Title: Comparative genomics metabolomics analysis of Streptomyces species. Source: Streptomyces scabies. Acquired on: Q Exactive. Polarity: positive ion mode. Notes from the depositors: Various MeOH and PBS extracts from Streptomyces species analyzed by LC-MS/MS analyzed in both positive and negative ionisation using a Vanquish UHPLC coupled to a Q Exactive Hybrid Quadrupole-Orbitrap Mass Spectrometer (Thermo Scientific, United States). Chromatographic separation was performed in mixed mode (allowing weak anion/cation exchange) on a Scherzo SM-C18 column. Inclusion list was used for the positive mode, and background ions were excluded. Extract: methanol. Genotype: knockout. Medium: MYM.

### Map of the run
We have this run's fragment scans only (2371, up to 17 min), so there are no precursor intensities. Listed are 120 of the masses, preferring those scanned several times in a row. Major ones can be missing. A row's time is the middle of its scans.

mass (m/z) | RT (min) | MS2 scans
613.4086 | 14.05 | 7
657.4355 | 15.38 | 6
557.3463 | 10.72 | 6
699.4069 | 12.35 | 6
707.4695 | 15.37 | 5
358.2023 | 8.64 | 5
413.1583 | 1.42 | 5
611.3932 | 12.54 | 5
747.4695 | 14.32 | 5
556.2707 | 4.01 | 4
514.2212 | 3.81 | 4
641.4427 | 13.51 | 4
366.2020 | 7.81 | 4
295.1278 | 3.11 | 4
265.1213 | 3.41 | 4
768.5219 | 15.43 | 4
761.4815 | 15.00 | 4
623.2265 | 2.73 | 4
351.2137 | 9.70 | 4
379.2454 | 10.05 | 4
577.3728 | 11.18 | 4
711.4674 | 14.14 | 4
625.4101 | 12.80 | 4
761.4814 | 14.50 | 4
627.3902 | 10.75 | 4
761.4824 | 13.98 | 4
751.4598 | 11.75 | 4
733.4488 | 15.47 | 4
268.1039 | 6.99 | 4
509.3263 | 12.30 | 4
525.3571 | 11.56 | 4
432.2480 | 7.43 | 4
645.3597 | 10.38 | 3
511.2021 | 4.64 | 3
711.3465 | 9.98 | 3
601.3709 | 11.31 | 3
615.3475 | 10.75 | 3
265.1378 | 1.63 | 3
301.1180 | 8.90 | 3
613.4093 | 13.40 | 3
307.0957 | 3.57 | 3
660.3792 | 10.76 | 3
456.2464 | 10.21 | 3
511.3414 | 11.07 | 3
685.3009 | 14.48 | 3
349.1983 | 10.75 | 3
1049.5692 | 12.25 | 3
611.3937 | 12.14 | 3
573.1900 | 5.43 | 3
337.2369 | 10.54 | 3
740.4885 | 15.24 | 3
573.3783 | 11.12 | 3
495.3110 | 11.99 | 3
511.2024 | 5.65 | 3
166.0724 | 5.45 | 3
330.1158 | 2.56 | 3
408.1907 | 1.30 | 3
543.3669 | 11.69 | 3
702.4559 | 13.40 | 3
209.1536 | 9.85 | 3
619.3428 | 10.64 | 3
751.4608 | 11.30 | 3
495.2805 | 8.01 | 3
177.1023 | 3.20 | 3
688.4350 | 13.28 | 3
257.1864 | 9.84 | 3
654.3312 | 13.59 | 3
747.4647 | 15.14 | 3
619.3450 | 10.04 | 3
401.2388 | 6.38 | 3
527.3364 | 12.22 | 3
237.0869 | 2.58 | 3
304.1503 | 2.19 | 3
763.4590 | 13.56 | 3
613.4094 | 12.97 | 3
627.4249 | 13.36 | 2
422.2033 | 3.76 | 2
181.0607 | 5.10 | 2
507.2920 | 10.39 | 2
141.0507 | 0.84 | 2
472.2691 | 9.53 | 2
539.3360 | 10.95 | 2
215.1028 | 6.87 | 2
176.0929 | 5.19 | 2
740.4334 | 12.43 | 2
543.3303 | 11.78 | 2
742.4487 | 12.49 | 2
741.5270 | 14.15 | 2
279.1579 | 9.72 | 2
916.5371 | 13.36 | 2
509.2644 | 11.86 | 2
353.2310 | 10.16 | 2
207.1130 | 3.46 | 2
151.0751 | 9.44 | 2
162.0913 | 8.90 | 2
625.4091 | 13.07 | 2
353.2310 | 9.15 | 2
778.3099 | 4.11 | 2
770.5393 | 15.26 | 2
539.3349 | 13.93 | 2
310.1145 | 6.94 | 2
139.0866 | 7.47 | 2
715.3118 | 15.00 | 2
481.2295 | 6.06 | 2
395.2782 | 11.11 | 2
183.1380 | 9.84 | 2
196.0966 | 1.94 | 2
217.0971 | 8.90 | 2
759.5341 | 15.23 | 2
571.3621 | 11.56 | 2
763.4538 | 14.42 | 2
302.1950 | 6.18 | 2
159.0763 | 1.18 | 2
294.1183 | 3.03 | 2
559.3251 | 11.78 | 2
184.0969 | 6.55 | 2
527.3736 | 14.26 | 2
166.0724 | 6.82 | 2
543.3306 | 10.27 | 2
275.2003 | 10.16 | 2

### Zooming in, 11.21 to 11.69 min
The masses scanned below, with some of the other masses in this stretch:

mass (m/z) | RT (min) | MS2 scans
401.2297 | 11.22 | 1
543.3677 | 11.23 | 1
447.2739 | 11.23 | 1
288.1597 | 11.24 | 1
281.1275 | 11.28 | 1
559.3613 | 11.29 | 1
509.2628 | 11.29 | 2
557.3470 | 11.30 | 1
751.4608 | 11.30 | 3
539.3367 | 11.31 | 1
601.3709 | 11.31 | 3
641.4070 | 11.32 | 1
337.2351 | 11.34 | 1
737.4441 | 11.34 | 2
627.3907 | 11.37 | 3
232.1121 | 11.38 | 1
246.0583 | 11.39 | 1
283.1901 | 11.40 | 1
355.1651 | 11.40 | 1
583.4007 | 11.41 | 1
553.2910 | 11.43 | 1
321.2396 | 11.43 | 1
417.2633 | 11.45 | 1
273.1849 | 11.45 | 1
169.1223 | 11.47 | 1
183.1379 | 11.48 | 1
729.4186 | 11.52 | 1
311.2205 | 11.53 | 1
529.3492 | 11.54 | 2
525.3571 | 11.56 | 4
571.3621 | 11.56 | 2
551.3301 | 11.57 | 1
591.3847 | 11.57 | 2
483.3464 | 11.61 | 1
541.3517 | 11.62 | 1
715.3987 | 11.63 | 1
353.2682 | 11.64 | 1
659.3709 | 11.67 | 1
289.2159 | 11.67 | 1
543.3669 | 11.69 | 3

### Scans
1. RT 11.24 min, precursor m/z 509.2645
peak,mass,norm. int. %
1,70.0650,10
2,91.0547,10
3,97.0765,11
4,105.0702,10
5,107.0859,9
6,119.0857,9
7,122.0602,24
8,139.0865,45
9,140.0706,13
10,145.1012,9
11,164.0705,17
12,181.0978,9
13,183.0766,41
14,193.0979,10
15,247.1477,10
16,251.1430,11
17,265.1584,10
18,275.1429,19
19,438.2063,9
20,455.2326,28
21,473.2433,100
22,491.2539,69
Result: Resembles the [M+H]+ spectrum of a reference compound (CC(=O)C1C(C)CC2C1C=CC1C3CC=CC(=O)NCCCc4[nH]c(O)c(c4O)C(=O)C=CC3CC12, m/z 493.2697); the precursor differs by +O. That gives C29H36N2O6 ([M+H]+). The scaffold is a hypothesis.
Annotated peaks: 70.0650 = C4H8N+; 91.0547 = C7H7+; 97.0765 = C5H9N2+; 105.0702 = C8H9+; 107.0859 = C8H11+; 119.0857 = C9H11+; 122.0602 = C7H8NO+; 139.0865 = C7H11N2O+; 140.0706 = C7H10NO2+; 164.0705 = C9H10NO2+; 181.0978 = C9H13N2O2+; 183.0766 = C8H11N2O3+; 193.0979 = C10H13N2O2+; 251.1430 = C18H19O+; 265.1584 = C19H21O+; 455.2326 = C29H31N2O3+ (3 H2O lost); 473.2433 = C29H33N2O4+ (2 H2O lost); 491.2539 = C29H35N2O5+ (H2O lost)

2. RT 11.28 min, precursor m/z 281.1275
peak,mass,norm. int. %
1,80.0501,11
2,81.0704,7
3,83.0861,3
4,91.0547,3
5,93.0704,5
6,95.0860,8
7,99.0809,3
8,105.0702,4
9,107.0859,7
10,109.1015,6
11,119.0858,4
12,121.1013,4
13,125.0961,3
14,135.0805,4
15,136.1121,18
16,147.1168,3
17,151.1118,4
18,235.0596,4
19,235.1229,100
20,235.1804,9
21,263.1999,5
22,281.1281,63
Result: Precursor loses CH2O2 to 235.1229. Fragments with one fitting formula: 136.1121 C9H14N+, 109.1015 C8H13+, 107.0859 C8H11+, 95.0860 C7H11+, 81.0704 C6H9+, 80.0501 C5H6N+. Tentative formulas, best first: C17H17N2O2+ 0.43; C9H21N4O4S+ 0.14.

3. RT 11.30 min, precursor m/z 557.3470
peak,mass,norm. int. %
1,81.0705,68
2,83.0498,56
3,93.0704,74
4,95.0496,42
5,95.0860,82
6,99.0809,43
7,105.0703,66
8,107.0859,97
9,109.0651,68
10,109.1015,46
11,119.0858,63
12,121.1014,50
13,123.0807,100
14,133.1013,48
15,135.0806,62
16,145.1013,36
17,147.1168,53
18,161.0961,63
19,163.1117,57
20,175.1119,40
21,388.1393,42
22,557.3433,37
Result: Likely formula C33H48O7 ([M+H]+, ion C33H49O7+). (p = 0.81).
Annotated peaks: 81.0705 = C6H9+; 83.0498 = C5H7O+; 93.0704 = C7H9+; 95.0496 = C6H7O+; 95.0860 = C7H11+; 99.0809 = C6H11O+; 105.0703 = C8H9+; 107.0859 = C8H11+; 109.0651 = C7H9O+; 109.1015 = C8H13+; 119.0858 = C9H11+; 121.1014 = C9H13+; 123.0807 = C8H11O+; 133.1013 = C10H13+; 135.0806 = C9H11O+; 145.1013 = C11H13+; 147.1168 = C11H15+; 161.0961 = C11H13O+; 163.1117 = C11H15O+; 175.1119 = C12H15O+; 557.3433 = C33H49O7+ precursor
Ranked candidates for C33H48O7 [M+H]+: Kazusamycin, CCC(C=CC1OC(=O)C=CC1C)=CC(C)CC=CC(C)=CC(CO)C(=O)C(C)C(O)C(C)CC(C)=CC(=O)O: 0.10; something else: 0.90

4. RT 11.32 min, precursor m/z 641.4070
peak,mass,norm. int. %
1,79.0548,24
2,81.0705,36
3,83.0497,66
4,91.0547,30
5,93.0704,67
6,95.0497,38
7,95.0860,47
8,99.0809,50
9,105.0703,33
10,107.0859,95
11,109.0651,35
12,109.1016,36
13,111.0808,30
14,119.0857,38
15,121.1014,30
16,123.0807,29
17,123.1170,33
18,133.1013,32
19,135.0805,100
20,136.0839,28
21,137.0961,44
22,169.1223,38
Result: Tentative composition C38H57O8+. Another ion of the same compound would help confirm this. (p = 0.63).
Annotated peaks: 79.0548 = C6H7+; 81.0705 = C6H9+; 83.0497 = C5H7O+; 91.0547 = C7H7+; 93.0704 = C7H9+; 95.0497 = C6H7O+; 95.0860 = C7H11+; 99.0809 = C6H11O+; 105.0703 = C8H9+; 107.0859 = C8H11+; 109.0651 = C7H9O+; 109.1016 = C8H13+; 111.0808 = C7H11O+; 119.0857 = C9H11+; 121.1014 = C9H13+; 123.0807 = C8H11O+; 123.1170 = C9H15+; 133.1013 = C10H13+; 135.0805 = C9H11O+; 137.0961 = C9H13O+; 169.1223 = C10H17O2+

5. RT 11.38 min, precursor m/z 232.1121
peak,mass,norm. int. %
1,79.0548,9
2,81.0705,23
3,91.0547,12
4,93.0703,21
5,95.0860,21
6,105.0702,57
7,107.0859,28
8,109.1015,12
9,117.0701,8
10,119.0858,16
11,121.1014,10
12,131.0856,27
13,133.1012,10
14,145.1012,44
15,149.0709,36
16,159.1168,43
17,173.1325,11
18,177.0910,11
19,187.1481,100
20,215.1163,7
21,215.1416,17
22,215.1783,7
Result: Fragments with one fitting formula: 109.1015 C8H13+, 107.0859 C8H11+, 95.0860 C7H11+, 93.0703 C7H9+, 91.0547 C7H7+, 81.0705 C6H9+, 79.0548 C6H7+.

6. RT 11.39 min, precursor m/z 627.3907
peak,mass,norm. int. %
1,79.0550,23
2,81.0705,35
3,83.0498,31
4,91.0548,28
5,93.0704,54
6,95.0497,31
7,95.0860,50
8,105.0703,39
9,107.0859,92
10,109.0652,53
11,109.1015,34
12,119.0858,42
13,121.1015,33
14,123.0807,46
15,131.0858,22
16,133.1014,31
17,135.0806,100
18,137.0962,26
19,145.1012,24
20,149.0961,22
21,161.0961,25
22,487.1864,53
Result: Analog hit: carbenoxolone | CC1(C(=O)O)CCC2(C)CCC3(C)C(=CC(=O)C4C5(C)CCC(OC(=O)CCC(=O)O)C(C)(C)C5CCC43C)C2C1 | [M+H]+ | delta +56.0262 | +C3H4O. Formula C37H54O8, [M+H]+. The formula is firmer than the structure.
Annotated peaks: 79.0550 = C6H7+; 81.0705 = C6H9+; 83.0498 = C5H7O+; 91.0548 = C7H7+; 93.0704 = C7H9+; 95.0497 = C6H7O+; 95.0860 = C7H11+; 105.0703 = C8H9+; 107.0859 = C8H11+; 109.0652 = C7H9O+; 109.1015 = C8H13+; 119.0858 = C9H11+; 121.1015 = C9H13+; 123.0807 = C8H11O+; 131.0858 = C10H11+; 133.1014 = C10H13+; 135.0806 = C9H11O+; 137.0962 = C9H13O+; 145.1012 = C11H13+; 149.0961 = C10H13O+; 161.0961 = C11H13O+

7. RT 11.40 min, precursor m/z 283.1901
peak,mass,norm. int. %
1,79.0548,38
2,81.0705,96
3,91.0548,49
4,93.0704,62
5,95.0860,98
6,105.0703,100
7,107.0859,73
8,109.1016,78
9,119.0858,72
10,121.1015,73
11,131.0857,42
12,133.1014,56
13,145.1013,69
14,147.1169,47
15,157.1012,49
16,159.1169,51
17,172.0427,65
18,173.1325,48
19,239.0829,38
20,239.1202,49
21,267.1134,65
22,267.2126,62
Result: Tentative composition C16H27O4+. Another ion of the same compound would help confirm this. (p = 0.70).
Annotated peaks: 79.0548 = C6H7+; 81.0705 = C6H9+; 91.0548 = C7H7+; 93.0704 = C7H9+; 95.0860 = C7H11+; 105.0703 = C8H9+; 107.0859 = C8H11+; 109.1016 = C8H13+; 119.0858 = C9H11+; 121.1015 = C9H13+; 131.0857 = C10H11+; 133.1014 = C10H13+; 145.1013 = C11H13+; 147.1169 = C11H15+; 173.1325 = C13H17+

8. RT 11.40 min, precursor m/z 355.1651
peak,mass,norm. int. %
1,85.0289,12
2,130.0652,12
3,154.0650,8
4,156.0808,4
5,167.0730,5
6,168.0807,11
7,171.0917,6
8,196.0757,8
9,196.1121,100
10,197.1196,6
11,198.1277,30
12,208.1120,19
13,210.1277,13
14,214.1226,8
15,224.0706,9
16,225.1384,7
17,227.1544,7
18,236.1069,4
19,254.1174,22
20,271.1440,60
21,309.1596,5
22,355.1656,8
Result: Likely formula C20H22N2O4 ([M+H]+, ion C20H23N2O4+). (p = 0.96).
Annotated peaks: 85.0289 = C4H5O2+; 130.0652 = C9H8N+; 154.0650 = C11H8N+; 168.0807 = C12H10N+; 171.0917 = C11H11N2+; 196.0757 = C13H10NO+; 196.1121 = C14H14N+; 198.1277 = C14H16N+; 208.1120 = C15H14N+; 210.1277 = C15H16N+; 214.1226 = C14H16NO+; 224.0706 = C14H10NO2+; 225.1384 = C15H17N2+; 227.1544 = C15H19N2+; 254.1174 = C16H16NO2+; 271.1440 = C16H19N2O2+ (C4H4O2 lost); 309.1596 = C19H21N2O2+ (CH2O2 lost); 355.1656 = C20H23N2O4+ precursor

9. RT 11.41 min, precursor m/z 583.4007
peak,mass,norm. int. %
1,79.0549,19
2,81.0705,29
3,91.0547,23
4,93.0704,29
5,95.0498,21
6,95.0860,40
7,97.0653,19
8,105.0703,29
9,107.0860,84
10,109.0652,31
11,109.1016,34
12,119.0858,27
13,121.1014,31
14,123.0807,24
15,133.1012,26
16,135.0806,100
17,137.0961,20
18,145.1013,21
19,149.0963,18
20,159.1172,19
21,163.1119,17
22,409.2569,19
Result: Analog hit: Alisol C monoacetate | CC(=O)OC(CC(C)C1=C2CC(O)C3C4(C)CCC(=O)C(C)(C)C4CCC3(C)C2(C)CC1=O)C1OC1(C)C | [M+H]+ | delta +54.0470 | +C4H6. Formula C36H54O6, [M+H]+. The scaffold is a hypothesis.
Annotated peaks: 81.0705 = C6H9+; 91.0547 = C7H7+; 93.0704 = C7H9+; 95.0860 = C7H11+; 105.0703 = C8H9+; 107.0860 = C8H11+; 109.0652 = C7H9O+; 109.1016 = C8H13+; 119.0858 = C9H11+; 121.1014 = C9H13+; 123.0807 = C8H11O+; 133.1012 = C10H13+; 135.0806 = C9H11O+; 137.0961 = C9H13O+; 145.1013 = C11H13+; 149.0963 = C10H13O+; 159.1172 = C12H15+; 163.1119 = C11H15O+

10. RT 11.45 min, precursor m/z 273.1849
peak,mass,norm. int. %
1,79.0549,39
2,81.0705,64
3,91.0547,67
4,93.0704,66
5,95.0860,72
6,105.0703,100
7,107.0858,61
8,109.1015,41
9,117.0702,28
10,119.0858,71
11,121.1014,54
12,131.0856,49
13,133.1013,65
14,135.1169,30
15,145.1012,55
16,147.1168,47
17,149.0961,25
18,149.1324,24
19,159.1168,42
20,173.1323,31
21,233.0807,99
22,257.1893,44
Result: Composition C18H25O2+; not identified further. (p = 0.99).
Annotated peaks: 79.0549 = C6H7+; 81.0705 = C6H9+; 91.0547 = C7H7+; 93.0704 = C7H9+; 95.0860 = C7H11+; 105.0703 = C8H9+; 107.0858 = C8H11+; 109.1015 = C8H13+; 117.0702 = C9H9+; 119.0858 = C9H11+; 121.1014 = C9H13+; 131.0856 = C10H11+; 133.1013 = C10H13+; 135.1169 = C10H15+; 145.1012 = C11H13+; 147.1168 = C11H15+; 149.0961 = C10H13O+; 149.1324 = C11H17+; 159.1168 = C12H15+; 173.1323 = C13H17+

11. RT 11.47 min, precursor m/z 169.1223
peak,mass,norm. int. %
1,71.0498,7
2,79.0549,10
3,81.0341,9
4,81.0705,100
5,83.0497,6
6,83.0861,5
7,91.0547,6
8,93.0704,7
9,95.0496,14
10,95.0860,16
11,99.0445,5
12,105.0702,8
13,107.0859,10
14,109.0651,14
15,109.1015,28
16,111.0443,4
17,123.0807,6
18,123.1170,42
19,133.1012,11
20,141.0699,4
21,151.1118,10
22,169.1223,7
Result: Composition C10H17O2+; not identified further. (p = 1.00).
Annotated peaks: 71.0498 = C4H7O+ (C6H10O lost); 79.0549 = C6H7+ (C4H10O2 lost); 81.0341 = C5H5O+ (C5H12O lost); 81.0705 = C6H9+ (C4H8O2 lost); 83.0497 = C5H7O+ (C5H10O lost); 83.0861 = C6H11+ (C4H6O2 lost); 91.0547 = C7H7+; 93.0704 = C7H9+ (C3H8O2 lost); 95.0496 = C6H7O+ (C4H10O lost); 95.0860 = C7H11+ (C3H6O2 lost); 99.0445 = C5H7O2+ (C5H10 lost); 105.0702 = C8H9+; 107.0859 = C8H11+ (C2H6O2 lost); 109.0651 = C7H9O+ (C3H8O lost); 109.1015 = C8H13+ (C2H4O2 lost); 111.0443 = C6H7O2+ (C4H10 lost); 123.0807 = C8H11O+ (C2H6O lost); 123.1170 = C9H15+ (CH2O2 lost); 133.1012 = C10H13+ (2 H2O lost); 151.1118 = C10H15O+ (H2O lost); 169.1223 = C10H17O2+ precursor

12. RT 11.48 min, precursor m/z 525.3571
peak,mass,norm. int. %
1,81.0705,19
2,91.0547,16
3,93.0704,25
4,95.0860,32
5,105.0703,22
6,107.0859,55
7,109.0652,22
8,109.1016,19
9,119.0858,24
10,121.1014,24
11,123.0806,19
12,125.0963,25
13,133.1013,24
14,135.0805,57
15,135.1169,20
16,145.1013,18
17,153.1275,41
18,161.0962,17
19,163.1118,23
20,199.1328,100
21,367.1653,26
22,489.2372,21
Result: Composition C33H49O5+; not identified further. (p = 0.99).
Annotated peaks: 81.0705 = C6H9+; 91.0547 = C7H7+; 93.0704 = C7H9+; 95.0860 = C7H11+; 105.0703 = C8H9+; 107.0859 = C8H11+; 109.0652 = C7H9O+; 109.1016 = C8H13+; 119.0858 = C9H11+; 121.1014 = C9H13+; 123.0806 = C8H11O+; 125.0963 = C8H13O+; 133.1013 = C10H13+; 135.0805 = C9H11O+; 135.1169 = C10H15+; 145.1013 = C11H13+; 153.1275 = C10H17O+; 161.0962 = C11H13O+; 163.1118 = C11H15O+; 199.1328 = C11H19O3+

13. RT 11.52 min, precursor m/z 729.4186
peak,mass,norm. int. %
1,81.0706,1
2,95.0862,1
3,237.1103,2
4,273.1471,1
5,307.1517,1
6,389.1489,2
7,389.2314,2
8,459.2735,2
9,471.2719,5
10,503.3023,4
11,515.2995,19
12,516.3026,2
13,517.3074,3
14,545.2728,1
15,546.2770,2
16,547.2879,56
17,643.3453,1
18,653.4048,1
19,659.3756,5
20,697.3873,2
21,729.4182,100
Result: Likely formula C39H62O11 ([M+Na]+, ion C39H62NaO11+). (p = 0.91).
Annotated peaks: 471.2719 = C26H40NaO6+; 503.3023 = C29H43O7+; 547.2879 = C28H44NaO9+; 659.3756 = C35H56NaO10+ (C4H6O lost); 729.4182 = C39H62NaO11+ precursor

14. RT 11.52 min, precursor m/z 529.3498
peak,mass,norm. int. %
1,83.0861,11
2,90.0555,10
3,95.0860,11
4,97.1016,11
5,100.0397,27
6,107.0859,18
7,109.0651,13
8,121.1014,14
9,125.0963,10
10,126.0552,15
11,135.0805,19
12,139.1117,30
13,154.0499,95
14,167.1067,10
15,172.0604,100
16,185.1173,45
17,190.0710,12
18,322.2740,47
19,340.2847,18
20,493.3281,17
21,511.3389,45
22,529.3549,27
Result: Likely formula C27H48N2O8 ([M+H]+, ion C27H49N2O8+). (p = 0.94).
Annotated peaks: 83.0861 = C6H11+; 90.0555 = C3H8NO2+; 95.0860 = C7H11+; 97.1016 = C7H13+; 100.0397 = C4H6NO2+; 107.0859 = C8H11+; 109.0651 = C7H9O+; 121.1014 = C9H13+; 125.0963 = C8H13O+; 126.0552 = C6H8NO2+; 135.0805 = C9H11O+; 139.1117 = C9H15O+; 154.0499 = C7H8NO3+; 167.1067 = C10H15O2+; 172.0604 = C7H10NO4+; 185.1173 = C10H17O3+; 190.0710 = C7H12NO5+; 322.2740 = C20H36NO2+; 340.2847 = C20H38NO3+; 493.3281 = C27H45N2O6+ (2 H2O lost); 511.3389 = C27H47N2O7+ (H2O lost); 529.3549 = C27H49N2O8+ precursor

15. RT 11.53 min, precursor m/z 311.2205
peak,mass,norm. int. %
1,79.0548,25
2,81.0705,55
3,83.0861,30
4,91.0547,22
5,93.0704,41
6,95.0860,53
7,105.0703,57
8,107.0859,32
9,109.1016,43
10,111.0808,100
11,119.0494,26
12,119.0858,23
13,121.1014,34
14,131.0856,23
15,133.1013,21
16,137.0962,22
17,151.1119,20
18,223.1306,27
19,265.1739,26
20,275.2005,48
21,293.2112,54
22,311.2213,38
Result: Composition C18H31O4+; not identified further. (p = 0.90).
Annotated peaks: 79.0548 = C6H7+; 81.0705 = C6H9+; 83.0861 = C6H11+; 91.0547 = C7H7+; 93.0704 = C7H9+; 95.0860 = C7H11+; 105.0703 = C8H9+; 107.0859 = C8H11+; 109.1016 = C8H13+; 111.0808 = C7H11O+; 119.0494 = C8H7O+; 119.0858 = C9H11+; 121.1014 = C9H13+; 131.0856 = C10H11+; 133.1013 = C10H13+; 137.0962 = C9H13O+; 151.1119 = C10H15O+; 275.2005 = C18H27O2+ (2 H2O lost); 293.2112 = C18H29O3+ (H2O lost); 311.2213 = C18H31O4+ precursor

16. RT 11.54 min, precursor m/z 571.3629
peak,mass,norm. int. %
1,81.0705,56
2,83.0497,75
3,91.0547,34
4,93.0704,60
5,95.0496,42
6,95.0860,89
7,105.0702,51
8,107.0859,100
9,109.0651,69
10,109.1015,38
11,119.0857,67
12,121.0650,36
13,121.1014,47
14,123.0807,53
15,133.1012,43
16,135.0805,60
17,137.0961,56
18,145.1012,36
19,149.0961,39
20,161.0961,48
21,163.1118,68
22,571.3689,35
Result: Composition C34H51O7+; not identified further. (p = 1.00).
Annotated peaks: 81.0705 = C6H9+; 83.0497 = C5H7O+; 91.0547 = C7H7+; 93.0704 = C7H9+; 95.0496 = C6H7O+; 95.0860 = C7H11+; 105.0702 = C8H9+; 107.0859 = C8H11+; 109.0651 = C7H9O+; 109.1015 = C8H13+; 119.0857 = C9H11+; 121.0650 = C8H9O+; 121.1014 = C9H13+; 123.0807 = C8H11O+; 133.1012 = C10H13+; 135.0805 = C9H11O+; 137.0961 = C9H13O+; 145.1012 = C11H13+; 149.0961 = C10H13O+; 161.0961 = C11H13O+; 163.1118 = C11H15O+; 571.3689 = C34H51O7+ precursor

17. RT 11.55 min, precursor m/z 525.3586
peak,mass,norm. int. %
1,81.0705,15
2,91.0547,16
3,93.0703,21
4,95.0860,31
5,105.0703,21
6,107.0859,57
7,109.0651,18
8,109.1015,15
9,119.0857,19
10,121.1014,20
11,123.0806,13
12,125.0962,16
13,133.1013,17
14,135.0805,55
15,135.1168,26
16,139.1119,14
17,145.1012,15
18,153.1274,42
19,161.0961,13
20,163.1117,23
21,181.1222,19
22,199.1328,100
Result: Composition C33H49O5+; not identified further. (p = 0.99).
Annotated peaks: 81.0705 = C6H9+; 91.0547 = C7H7+; 93.0703 = C7H9+; 95.0860 = C7H11+; 105.0703 = C8H9+; 107.0859 = C8H11+; 109.0651 = C7H9O+; 109.1015 = C8H13+; 119.0857 = C9H11+; 121.1014 = C9H13+; 123.0806 = C8H11O+; 125.0962 = C8H13O+; 133.1013 = C10H13+; 135.0805 = C9H11O+; 135.1168 = C10H15+; 139.1119 = C9H15O+; 145.1012 = C11H13+; 153.1274 = C10H17O+; 161.0961 = C11H13O+; 163.1117 = C11H15O+; 181.1222 = C11H17O2+; 199.1328 = C11H19O3+

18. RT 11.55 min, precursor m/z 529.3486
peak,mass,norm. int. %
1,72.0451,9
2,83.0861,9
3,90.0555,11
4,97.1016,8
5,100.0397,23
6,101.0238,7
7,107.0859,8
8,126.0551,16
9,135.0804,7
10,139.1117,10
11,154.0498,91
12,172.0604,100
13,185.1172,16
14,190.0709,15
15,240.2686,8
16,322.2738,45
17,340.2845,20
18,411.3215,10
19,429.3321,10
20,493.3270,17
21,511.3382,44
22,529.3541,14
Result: Likely formula C27H48N2O8 ([M+H]+, ion C27H49N2O8+). (p = 0.97). Likely class: Carboxylic acids and derivatives.
Annotated peaks: 72.0451 = C3H6NO+; 83.0861 = C6H11+; 90.0555 = C3H8NO2+; 97.1016 = C7H13+; 100.0397 = C4H6NO2+; 101.0238 = C4H5O3+; 107.0859 = C8H11+; 126.0551 = C6H8NO2+; 135.0804 = C9H11O+; 139.1117 = C9H15O+; 154.0498 = C7H8NO3+; 172.0604 = C7H10NO4+; 185.1172 = C10H17O3+; 190.0709 = C7H12NO5+; 240.2686 = C16H34N+; 322.2738 = C20H36NO2+; 340.2845 = C20H38NO3+; 411.3215 = C23H43N2O4+; 429.3321 = C23H45N2O5+; 493.3270 = C27H45N2O6+ (2 H2O lost); 511.3382 = C27H47N2O7+ (H2O lost); 529.3541 = C27H49N2O8+ precursor

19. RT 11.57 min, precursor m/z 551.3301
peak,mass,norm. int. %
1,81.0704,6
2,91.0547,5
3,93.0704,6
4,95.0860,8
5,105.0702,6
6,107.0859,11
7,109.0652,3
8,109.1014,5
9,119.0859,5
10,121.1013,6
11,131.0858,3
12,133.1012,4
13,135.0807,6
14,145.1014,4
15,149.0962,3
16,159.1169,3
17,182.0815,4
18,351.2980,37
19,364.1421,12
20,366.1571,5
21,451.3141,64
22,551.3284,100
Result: Appears at about the same time as scan 14, and the two masses fit one molecule, C27H48N2O8, as [M+H]+ there and [M+Na]+ here. So this ion is probably C27H48N2NaO8+.
Annotated peaks: 81.0704 = C6H9+; 91.0547 = C7H7+; 93.0704 = C7H9+; 95.0860 = C7H11+; 105.0702 = C8H9+; 107.0859 = C8H11+; 109.0652 = C7H9O+; 109.1014 = C8H13+; 119.0859 = C9H11+; 121.1013 = C9H13+; 131.0858 = C10H11+; 133.1012 = C10H13+; 135.0807 = C9H11O+; 145.1014 = C11H13+; 149.0962 = C10H13O+; 159.1169 = C12H15+; 182.0815 = C9H12NO3+; 351.2980 = C19H40N2NaO2+; 451.3141 = C23H44N2NaO5+; 551.3284 = C27H48N2NaO8+ precursor

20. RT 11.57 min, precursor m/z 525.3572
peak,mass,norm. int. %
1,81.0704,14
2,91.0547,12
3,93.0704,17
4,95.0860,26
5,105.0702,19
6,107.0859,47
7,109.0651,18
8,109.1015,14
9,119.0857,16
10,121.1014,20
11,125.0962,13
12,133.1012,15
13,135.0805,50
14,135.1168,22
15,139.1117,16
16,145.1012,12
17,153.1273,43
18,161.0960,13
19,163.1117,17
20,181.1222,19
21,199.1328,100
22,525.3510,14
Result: Composition C33H49O5+; not identified further. (p = 0.99).
Annotated peaks: 81.0704 = C6H9+; 91.0547 = C7H7+; 93.0704 = C7H9+; 95.0860 = C7H11+; 105.0702 = C8H9+; 107.0859 = C8H11+; 109.0651 = C7H9O+; 109.1015 = C8H13+; 119.0857 = C9H11+; 121.1014 = C9H13+; 125.0962 = C8H13O+; 133.1012 = C10H13+; 135.0805 = C9H11O+; 135.1168 = C10H15+; 139.1117 = C9H15O+; 145.1012 = C11H13+; 153.1273 = C10H17O+; 161.0960 = C11H13O+; 163.1117 = C11H15O+; 181.1222 = C11H17O2+; 199.1328 = C11H19O3+

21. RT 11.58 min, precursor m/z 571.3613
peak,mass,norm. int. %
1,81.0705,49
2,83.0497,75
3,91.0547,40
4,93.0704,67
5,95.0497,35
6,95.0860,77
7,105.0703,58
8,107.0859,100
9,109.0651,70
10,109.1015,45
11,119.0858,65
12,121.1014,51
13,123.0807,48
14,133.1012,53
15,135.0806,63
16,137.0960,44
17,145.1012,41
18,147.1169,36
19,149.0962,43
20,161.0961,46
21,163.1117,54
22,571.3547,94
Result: Level 3: C34H50O7 | [M+H]+ | carbenoxolone or isomer | C12CCC3(C)C(C(=O)C=C4C5CC(C)(C(=O)O)CCC5(C)CCC43C)C1(C)CCC(OC(=O)CCC(=O)O)C2(C)C.
Annotated peaks: 81.0705 = C6H9+; 83.0497 = C5H7O+; 91.0547 = C7H7+; 93.0704 = C7H9+; 95.0497 = C6H7O+; 95.0860 = C7H11+; 105.0703 = C8H9+; 107.0859 = C8H11+; 109.0651 = C7H9O+; 109.1015 = C8H13+; 119.0858 = C9H11+; 121.1014 = C9H13+; 123.0807 = C8H11O+; 133.1012 = C10H13+; 135.0806 = C9H11O+; 145.1012 = C11H13+; 147.1169 = C11H15+; 149.0962 = C10H13O+; 161.0961 = C11H13O+; 163.1117 = C11H15O+

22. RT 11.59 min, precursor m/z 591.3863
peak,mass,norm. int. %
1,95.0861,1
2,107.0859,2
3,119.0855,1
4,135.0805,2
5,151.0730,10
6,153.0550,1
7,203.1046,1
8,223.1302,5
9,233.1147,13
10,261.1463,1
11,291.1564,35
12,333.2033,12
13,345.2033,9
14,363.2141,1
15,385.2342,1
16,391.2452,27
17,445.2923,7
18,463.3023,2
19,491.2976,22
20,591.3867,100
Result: Likely formula C32H56O8 ([M+Na]+, ion C32H56NaO8+). (p = 0.98).
Annotated peaks: 107.0859 = C8H11+; 135.0805 = C9H11O+; 151.0730 = C7H12NaO2+; 223.1302 = C11H20NaO3+; 233.1147 = C12H18NaO3+; 291.1564 = C15H24NaO4+; 333.2033 = C18H30NaO4+; 345.2033 = C19H30NaO4+; 391.2452 = C21H36NaO5+; 445.2923 = C25H42NaO5+; 463.3023 = C25H44NaO6+; 491.2976 = C26H44NaO7+; 591.3867 = C32H56NaO8+ precursor

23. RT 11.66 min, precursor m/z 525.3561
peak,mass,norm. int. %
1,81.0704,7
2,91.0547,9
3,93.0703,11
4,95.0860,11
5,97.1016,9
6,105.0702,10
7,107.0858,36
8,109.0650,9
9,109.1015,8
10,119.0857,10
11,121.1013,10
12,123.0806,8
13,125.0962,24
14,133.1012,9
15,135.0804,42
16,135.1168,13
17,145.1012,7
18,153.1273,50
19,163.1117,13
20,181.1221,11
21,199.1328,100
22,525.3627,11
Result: Composition C33H49O5+; not identified further. (p = 0.99).
Annotated peaks: 81.0704 = C6H9+; 91.0547 = C7H7+; 93.0703 = C7H9+; 95.0860 = C7H11+; 97.1016 = C7H13+; 105.0702 = C8H9+; 107.0858 = C8H11+; 109.0650 = C7H9O+; 109.1015 = C8H13+; 119.0857 = C9H11+; 121.1013 = C9H13+; 123.0806 = C8H11O+; 125.0962 = C8H13O+; 133.1012 = C10H13+; 135.0804 = C9H11O+; 135.1168 = C10H15+; 145.1012 = C11H13+; 153.1273 = C10H17O+; 163.1117 = C11H15O+; 181.1221 = C11H17O2+; 199.1328 = C11H19O3+; 525.3627 = C33H49O5+ precursor

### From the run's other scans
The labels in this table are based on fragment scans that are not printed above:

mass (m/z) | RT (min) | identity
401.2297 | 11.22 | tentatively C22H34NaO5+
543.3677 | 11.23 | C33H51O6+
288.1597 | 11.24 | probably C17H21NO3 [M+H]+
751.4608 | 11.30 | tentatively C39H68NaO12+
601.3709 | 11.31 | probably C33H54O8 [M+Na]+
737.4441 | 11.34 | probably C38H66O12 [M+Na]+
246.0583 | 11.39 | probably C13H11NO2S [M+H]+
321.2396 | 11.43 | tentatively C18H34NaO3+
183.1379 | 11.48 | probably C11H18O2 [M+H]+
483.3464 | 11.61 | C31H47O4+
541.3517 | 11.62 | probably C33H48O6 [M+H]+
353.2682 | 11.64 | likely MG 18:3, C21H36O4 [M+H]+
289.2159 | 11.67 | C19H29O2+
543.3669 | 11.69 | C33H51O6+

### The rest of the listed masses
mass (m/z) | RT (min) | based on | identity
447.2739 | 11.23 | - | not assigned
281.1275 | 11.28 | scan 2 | not assigned
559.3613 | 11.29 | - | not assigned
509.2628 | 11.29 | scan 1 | probably C29H36N2O6 [M+H]+
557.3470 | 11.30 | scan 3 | probably C33H48O7 [M+H]+
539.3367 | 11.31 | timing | probably [M+H-H2O]+ of the molecule that gives 557.3470 (C33H48O7)
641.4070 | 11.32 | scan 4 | tentatively C38H57O8+
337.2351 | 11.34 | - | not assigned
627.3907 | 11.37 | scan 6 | probably C37H54O8 [M+H]+
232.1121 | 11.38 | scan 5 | not assigned
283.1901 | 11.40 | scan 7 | tentatively C16H27O4+
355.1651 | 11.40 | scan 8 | probably C20H22N2O4 [M+H]+
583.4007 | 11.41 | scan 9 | probably C36H54O6 [M+H]+
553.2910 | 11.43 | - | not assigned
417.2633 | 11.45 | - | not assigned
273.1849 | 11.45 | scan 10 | C18H25O2+
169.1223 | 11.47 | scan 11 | C10H17O2+
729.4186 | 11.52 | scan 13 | probably C39H62O11 [M+Na]+
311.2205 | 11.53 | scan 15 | C18H31O4+
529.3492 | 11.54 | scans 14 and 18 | probably C27H48N2O8 [M+H]+
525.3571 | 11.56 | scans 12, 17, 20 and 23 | C33H49O5+
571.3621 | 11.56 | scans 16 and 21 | tentatively carbenoxolone or an isomer, C34H50O7 [M+H]+
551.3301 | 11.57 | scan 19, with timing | probably [M+Na]+ of the molecule that gives 529.3492 (C27H48N2O8)
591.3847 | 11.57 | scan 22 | probably C32H56O8 [M+Na]+
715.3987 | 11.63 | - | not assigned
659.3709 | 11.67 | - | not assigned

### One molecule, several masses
- At 11.30 min, 2 masses probably come from one molecule, C33H48O7: 557.3470 [M+H]+ and 539.3367 [M+H-H2O]+.
- At 11.54 min, 2 masses probably come from one molecule, C27H48N2O8: 529.3492 [M+H]+ and 551.3301 [M+Na]+.